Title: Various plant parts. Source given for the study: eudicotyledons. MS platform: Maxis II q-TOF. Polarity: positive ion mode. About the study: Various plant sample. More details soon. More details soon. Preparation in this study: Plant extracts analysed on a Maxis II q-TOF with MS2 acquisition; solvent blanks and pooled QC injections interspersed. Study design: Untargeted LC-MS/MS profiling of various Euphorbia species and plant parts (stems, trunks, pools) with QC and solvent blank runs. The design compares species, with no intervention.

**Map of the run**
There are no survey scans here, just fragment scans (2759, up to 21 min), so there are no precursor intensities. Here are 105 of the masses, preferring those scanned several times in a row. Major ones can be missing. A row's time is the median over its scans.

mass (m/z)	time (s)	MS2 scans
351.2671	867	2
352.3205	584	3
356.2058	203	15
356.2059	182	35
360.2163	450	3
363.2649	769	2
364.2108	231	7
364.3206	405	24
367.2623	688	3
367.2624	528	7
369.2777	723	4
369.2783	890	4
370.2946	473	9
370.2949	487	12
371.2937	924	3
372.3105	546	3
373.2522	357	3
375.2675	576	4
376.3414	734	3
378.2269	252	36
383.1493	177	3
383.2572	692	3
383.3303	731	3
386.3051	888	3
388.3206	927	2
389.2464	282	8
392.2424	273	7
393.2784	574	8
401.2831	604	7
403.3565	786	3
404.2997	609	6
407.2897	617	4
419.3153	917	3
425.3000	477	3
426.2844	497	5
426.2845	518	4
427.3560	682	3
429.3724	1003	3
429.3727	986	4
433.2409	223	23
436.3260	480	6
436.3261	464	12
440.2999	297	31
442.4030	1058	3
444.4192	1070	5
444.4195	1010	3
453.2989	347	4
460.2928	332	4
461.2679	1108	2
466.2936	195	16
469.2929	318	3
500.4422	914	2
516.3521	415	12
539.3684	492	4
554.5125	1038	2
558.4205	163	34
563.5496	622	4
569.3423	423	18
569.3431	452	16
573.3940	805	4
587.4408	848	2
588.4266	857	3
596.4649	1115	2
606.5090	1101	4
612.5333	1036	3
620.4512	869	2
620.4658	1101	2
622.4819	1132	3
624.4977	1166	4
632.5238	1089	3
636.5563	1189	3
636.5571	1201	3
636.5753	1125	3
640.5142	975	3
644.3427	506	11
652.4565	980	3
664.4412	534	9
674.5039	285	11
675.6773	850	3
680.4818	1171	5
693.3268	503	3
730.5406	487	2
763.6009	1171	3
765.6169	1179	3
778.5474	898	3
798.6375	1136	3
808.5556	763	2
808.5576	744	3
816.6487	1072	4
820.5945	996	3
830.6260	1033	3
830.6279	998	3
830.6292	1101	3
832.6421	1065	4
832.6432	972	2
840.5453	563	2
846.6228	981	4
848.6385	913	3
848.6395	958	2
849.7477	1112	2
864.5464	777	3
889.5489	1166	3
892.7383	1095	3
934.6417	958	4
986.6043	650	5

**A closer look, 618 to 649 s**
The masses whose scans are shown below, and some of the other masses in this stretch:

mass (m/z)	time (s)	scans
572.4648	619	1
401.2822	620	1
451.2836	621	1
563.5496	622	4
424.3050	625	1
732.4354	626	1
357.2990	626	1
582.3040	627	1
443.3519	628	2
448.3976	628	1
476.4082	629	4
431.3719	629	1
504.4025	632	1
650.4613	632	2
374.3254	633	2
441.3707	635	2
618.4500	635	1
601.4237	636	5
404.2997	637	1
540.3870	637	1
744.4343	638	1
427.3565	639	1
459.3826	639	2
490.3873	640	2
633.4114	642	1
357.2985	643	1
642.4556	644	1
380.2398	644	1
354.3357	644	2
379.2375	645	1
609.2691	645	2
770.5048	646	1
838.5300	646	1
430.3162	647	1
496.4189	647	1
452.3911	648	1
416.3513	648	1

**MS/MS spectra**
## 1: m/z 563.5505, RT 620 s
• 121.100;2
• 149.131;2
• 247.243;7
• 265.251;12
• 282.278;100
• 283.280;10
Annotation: The ion is C36H71N2O2+. Confidence 1.00. Likely class: Fatty Acyls.
Peaks: 265.251: C18H33O+; 282.278: C18H36NO+

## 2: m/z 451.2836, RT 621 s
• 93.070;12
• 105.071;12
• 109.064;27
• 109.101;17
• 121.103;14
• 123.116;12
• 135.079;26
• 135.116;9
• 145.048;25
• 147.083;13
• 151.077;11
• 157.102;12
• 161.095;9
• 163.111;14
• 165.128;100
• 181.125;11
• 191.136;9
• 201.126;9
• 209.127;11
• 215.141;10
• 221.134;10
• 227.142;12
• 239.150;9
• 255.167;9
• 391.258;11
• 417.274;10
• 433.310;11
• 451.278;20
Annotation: Best ion formula, uncertain: C29H39O4+. Confidence 0.65.
Peaks: 93.070: C7H9+; 109.064: C7H9O+; 109.101: C8H13+; 135.079: C9H11O+; 145.048: C6H9O4+; 161.095: C11H13O+; 163.111: C11H15O+; 165.128: C11H17O+; 201.126: C14H17O+; 215.141: C15H19O+; 227.142: C16H19O+; 451.278: precursor

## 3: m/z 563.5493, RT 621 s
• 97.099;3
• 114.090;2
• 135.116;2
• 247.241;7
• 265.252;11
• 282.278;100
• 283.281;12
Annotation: The ion is C36H71N2O2+. Confidence 1.00.
Peaks: 247.241: C18H31+; 265.252: C18H33O+; 282.278: C18H36NO+

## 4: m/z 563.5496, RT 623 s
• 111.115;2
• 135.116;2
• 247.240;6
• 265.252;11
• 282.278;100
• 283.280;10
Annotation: The ion is C36H71N2O2+. Confidence 1.00. Likely class: Fatty Acyls.
Peaks: 247.240: C18H31+; 265.252: C18H33O+; 282.278: C18H36NO+

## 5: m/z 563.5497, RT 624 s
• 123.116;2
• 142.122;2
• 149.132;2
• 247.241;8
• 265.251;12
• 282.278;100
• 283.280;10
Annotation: The ion is C36H71N2O2+. Confidence 1.00. Likely class: Fatty Acyls.
Peaks: 247.241: C18H31+; 265.251: C18H33O+; 282.278: C18H36NO+

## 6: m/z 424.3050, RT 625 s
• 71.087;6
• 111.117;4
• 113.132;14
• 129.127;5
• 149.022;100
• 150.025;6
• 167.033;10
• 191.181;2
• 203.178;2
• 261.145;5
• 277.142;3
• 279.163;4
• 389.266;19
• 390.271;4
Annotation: Likely formula C24H38O5 ([M+NH4]+, ion C24H42NO5+). Confidence 0.95. Likely class: Benzene and substituted derivatives.
Peaks: 111.117: C8H15+; 113.132: C8H17+; 129.127: C8H17O+; 149.022: C8H5O3+; 167.033: C8H7O4+; 389.266: C24H37O4+ loss of H2O + NH3

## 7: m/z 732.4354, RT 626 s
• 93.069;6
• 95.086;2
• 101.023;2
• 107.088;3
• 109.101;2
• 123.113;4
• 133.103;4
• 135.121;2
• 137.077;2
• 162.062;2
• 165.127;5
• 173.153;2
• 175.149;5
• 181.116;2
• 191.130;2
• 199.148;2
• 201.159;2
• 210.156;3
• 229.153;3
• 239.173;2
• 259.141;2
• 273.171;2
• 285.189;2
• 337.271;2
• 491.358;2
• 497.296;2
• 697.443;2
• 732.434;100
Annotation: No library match. Formula: undetermined. Fragments with one fitting formula: 173.153 C10H21O2+, 165.127 C11H17O+, 109.101 C8H13+, 101.023 C4H5O3+, 93.069 C7H9+.

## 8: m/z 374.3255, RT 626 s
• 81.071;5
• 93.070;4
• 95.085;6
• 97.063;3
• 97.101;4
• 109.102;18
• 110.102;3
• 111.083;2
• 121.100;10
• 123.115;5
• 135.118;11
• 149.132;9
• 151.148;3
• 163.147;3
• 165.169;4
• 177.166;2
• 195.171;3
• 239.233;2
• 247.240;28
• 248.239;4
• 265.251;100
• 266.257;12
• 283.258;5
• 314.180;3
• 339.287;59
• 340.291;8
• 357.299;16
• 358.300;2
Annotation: Lipid MG 18:1 (C21H40O4, [M+NH4]+); chains and positions are not fixed. Confidence 0.91.
Peaks: 81.071: C6H9+; 95.085: C7H11+; 109.102: C8H13+; 247.240: C18H31+; 265.251: C18H33O+; 339.287: C21H39O3+ loss of H2O + NH3; 357.299: C21H41O4+ loss of NH3

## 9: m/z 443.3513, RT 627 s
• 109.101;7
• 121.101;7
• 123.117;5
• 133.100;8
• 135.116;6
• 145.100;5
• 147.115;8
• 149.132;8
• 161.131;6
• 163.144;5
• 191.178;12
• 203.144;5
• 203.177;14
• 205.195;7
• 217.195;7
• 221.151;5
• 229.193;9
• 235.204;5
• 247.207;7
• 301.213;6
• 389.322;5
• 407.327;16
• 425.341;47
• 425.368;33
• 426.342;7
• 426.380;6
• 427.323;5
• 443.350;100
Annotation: The ion is C29H47O3+. A better scan would help confirm this.

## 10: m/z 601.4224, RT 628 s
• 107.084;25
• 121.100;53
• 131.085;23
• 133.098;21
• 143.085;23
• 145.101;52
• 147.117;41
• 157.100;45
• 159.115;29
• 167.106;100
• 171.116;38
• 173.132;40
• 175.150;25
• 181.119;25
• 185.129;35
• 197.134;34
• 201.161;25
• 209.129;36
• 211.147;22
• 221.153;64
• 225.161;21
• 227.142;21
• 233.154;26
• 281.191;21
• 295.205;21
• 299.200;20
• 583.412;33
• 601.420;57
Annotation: The ion is C40H57O4+. Confidence 1.00.
Peaks: 131.085: C10H11+; 143.085: C11H11+; 145.101: C11H13+; 167.106: C10H15O2+; 171.116: C13H15+; 211.147: C16H19+; 221.153: C14H21O2+; 227.142: C16H19O+; 233.154: C15H21O2+; 295.205: C21H27O+; 299.200: C20H27O2+; 583.412: C40H55O3+ loss of H2O; 601.420: precursor

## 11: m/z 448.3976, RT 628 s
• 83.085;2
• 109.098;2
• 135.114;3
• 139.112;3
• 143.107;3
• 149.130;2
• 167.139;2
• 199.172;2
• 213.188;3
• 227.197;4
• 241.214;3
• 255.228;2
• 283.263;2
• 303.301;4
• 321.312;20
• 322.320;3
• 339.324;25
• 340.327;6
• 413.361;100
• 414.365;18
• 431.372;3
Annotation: Best ion formula, uncertain: C25H54NO5+. This ion alone may not settle the call. Confidence 0.58.
Peaks: 339.324: C22H43O2+; 413.361: C25H49O4+ loss of H2O + NH3

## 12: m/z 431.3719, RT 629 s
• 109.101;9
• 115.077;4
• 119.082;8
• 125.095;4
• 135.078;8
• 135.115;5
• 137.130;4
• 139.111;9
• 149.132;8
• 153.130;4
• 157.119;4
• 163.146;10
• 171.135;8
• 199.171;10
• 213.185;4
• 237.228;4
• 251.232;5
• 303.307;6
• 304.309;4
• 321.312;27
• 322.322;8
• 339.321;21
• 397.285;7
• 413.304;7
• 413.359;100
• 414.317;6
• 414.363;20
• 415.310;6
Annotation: Best ion formula, uncertain: C25H51O5+. Confidence 0.86.
Peaks: 109.101: C8H13+; 125.095: C8H13O+; 139.111: C9H15O+; 213.185: C13H25O2+; 413.359: C25H49O4+ loss of H2O

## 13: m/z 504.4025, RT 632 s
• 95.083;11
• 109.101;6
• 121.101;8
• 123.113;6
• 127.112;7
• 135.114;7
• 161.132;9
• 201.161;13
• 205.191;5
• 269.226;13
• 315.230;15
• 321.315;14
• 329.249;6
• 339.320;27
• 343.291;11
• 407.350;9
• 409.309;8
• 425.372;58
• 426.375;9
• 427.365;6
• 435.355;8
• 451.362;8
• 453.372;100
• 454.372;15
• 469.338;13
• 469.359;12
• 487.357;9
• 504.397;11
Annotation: Best ion formula, uncertain: C31H54NO4+.

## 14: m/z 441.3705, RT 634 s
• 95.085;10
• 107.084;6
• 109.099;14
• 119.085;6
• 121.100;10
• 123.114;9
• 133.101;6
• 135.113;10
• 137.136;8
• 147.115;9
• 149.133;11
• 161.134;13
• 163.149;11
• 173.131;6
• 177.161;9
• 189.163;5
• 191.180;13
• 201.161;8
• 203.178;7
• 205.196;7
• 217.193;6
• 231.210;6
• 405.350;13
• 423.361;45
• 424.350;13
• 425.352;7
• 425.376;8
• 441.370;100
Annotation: The ion is C30H49O2+. Confidence 1.00. Likely class: Prenol lipids.
Peaks: 95.085: C7H11+; 107.084: C8H11+; 119.085: C9H11+; 189.163: C14H21+; 203.178: C15H23+; 231.210: C17H27+; 405.350: C30H45+ loss of 2 H2O; 423.361: C30H47O+ loss of H2O; 441.370: precursor
Candidates, with the chance of each: Protopanaxatriol, CC(C)=CCCC(C)(O)C1CCC2(C)C1C(O)CC1C3(C)CCC(O)C(C)(C)C3C(O)CC12C as [M+H-2H2O]+ (0.05); allobetulone, CC1(C)CCC23CCC4(C)C(CCC5C6(C)CCC(=O)C(C)(C)C6CCC54C)C2C1OC3 as [M+H]+ (0.04); CC1=CCC2(C)C(O)CC3(C)C(CCC4C5(C)CCC(=O)C(C)(C)C5CCC43C)C2C1C as [M+H]+ (0.04); not listed (0.87)

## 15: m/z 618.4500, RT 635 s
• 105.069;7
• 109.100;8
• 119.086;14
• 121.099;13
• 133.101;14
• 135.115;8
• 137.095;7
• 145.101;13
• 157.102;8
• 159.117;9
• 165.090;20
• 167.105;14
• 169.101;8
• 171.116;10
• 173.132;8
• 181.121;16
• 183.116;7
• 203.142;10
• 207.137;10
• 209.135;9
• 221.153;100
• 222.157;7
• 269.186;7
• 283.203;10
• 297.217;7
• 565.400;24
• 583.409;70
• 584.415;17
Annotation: Likely formula C40H56O4 ([M+NH4]+, ion C40H60NO4+). Confidence 0.97.
Peaks: 105.069: C8H9+; 109.100: C8H13+; 137.095: C9H13O+; 145.101: C11H13+; 159.117: C12H15+; 165.090: C10H13O2+; 167.105: C10H15O2+; 169.101: C13H13+; 171.116: C13H15+; 181.121: C11H17O2+; 183.116: C14H15+; 203.142: C14H19O+; 207.137: C13H19O2+; 221.153: C14H21O2+; 283.203: C20H27O+; 565.400: C40H53O2+ loss of 2 H2O + NH3
Candidates for C40H56O4 [M+NH4]+, with the chance of each: violaxanthin, CC(C=CC=C(C)C=CC12OC1(C)CC(O)CC2(C)C)=CC=CC=C(C)C=CC=C(C)C=CC12OC1(C)CC(O)CC2(C)C (0.07); 9'-cis-neoxanthin, CC(C=C=C1C(C)(C)CC(O)CC1(C)O)=CC=CC(C)=CC=CC=C(C)C=CC=C(C)C=CC12OC1(C)CC(O)CC2(C)C (0.07); Capsanthin-3,6-epoxide, CC(C=CC=C(C)C=CC(=O)C1(C)CC(O)CC1(C)C)=CC=CC=C(C)C=CC=C(C)C=CC12OC(CC1(C)C)CC2(C)O (0.03); not listed (0.83)

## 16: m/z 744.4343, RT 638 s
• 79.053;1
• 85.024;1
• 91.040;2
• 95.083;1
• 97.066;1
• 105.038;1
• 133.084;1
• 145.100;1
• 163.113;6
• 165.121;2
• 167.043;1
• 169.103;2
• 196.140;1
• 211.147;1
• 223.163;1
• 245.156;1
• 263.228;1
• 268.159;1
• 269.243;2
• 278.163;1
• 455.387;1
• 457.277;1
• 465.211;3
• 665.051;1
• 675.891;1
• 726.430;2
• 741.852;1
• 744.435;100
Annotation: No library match. Formula: undetermined. Fragments with one fitting formula: 145.100 C11H13+.

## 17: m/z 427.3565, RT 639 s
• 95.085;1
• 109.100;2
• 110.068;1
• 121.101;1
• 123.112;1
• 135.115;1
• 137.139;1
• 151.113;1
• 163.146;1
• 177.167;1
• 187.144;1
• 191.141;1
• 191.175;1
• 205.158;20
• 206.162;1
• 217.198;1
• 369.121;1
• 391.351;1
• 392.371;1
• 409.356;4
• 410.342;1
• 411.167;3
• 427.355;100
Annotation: Best ion formula, uncertain: C29H47O2+. Confidence 0.89.
Peaks: 205.158: C14H21O+; 427.355: precursor

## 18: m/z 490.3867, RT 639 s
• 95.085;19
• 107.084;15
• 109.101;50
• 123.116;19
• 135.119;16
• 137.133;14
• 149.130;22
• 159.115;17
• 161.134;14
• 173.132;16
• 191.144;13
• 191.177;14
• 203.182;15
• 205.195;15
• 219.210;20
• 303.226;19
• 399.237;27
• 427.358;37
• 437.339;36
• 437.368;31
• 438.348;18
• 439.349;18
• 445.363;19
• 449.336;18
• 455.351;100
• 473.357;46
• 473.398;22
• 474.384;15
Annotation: Best ion formula, uncertain: C30H52NO4+.

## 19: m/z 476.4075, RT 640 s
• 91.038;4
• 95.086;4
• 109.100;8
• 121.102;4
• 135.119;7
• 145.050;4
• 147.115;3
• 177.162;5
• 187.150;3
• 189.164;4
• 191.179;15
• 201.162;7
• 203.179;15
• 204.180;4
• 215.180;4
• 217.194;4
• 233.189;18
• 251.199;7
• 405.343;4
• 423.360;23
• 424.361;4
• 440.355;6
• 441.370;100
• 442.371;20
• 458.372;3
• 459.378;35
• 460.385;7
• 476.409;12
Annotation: Likely formula C30H50O3 ([M+NH4]+, ion C30H54NO3+). Confidence 0.98.
Peaks: 91.038: C3H7O3+; 109.100: C8H13+; 189.164: C14H21+; 191.179: C14H23+; 201.162: C15H21+; 203.179: C15H23+; 217.194: C16H25+; 233.189: C16H25O+; 251.199: C16H27O2+; 423.360: C30H47O+ loss of 2 H2O + NH3; 441.370: C30H49O2+ loss of H2O + NH3; 476.409: precursor

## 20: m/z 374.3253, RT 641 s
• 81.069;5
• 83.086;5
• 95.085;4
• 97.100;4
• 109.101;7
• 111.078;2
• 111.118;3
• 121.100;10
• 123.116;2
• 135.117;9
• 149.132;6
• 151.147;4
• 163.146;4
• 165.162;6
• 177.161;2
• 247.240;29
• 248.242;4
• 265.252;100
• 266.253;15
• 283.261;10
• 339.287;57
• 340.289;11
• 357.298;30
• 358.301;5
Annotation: Lipid MG 18:1 (C21H40O4, [M+NH4]+); chains and positions are not fixed. Confidence 0.93.
Peaks: 81.069: C6H9+; 83.086: C6H11+; 95.085: C7H11+; 109.101: C8H13+; 151.147: C11H19+; 247.240: C18H31+; 265.252: C18H33O+; 339.287: C21H39O3+ loss of H2O + NH3; 357.298: C21H41O4+ loss of NH3

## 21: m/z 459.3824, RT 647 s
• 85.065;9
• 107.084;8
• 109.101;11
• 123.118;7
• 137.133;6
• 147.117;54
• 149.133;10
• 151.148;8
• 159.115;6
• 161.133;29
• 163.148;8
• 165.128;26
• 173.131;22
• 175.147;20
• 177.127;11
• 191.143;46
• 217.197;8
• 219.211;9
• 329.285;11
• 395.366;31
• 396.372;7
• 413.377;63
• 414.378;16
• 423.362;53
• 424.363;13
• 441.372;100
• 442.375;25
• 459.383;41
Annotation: The ion is C30H51O3+. Confidence 1.00.
Peaks: 85.065: C5H9O+; 107.084: C8H11+; 109.101: C8H13+; 137.133: C10H17+; 151.148: C11H19+; 163.148: C12H19+; 165.128: C11H17O+; 177.127: C12H17O+; 191.143: C13H19O+; 219.211: C16H27+; 395.366: C29H47+ loss of CH2O2 + H2O; 413.377: C29H49O+ loss of CH2O2; 423.362: C30H47O+ loss of 2 H2O; 441.372: C30H49O2+ loss of H2O; 459.383: precursor

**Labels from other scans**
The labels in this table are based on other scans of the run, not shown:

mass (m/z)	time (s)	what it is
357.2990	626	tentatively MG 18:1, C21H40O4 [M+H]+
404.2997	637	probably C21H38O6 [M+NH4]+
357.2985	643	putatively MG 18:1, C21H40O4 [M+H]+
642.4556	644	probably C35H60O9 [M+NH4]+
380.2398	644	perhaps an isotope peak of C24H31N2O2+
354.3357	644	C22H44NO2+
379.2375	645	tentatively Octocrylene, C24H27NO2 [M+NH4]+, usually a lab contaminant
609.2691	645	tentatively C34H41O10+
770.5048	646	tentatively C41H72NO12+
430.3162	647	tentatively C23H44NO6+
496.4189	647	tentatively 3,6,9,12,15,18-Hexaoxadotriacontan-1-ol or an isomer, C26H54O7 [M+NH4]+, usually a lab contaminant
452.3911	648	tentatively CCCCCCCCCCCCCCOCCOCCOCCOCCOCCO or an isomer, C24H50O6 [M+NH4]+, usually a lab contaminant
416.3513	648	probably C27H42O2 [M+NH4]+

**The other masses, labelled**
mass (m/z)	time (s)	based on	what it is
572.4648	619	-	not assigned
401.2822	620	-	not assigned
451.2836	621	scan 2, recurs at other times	tentatively C29H39O4+ (perhaps background, or a peak's tail)
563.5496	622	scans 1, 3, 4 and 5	C36H71N2O2+
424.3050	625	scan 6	probably C24H38O5 [M+NH4]+
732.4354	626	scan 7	not assigned
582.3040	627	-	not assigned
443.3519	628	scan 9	probably C29H47O3+
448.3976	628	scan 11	tentatively C25H54NO5+
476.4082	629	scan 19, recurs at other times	probably C30H50O3 [M+NH4]+ (perhaps background, or a peak's tail)
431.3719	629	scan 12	tentatively C25H51O5+
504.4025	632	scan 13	tentatively C31H54NO4+
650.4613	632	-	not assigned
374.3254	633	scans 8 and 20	MG 18:1, C21H40O4 [M+NH4]+
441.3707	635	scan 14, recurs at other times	C30H49O2+ (perhaps background, or a peak's tail)
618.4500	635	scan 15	probably C40H56O4 [M+NH4]+
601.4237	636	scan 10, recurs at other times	C40H57O4+ (perhaps background, or a peak's tail)
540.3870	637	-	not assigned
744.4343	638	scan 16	not assigned
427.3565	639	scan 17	tentatively C29H47O2+
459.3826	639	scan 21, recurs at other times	C30H51O3+ (perhaps background, or a peak's tail)
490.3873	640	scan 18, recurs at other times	tentatively C30H52NO4+ (perhaps background, or a peak's tail)
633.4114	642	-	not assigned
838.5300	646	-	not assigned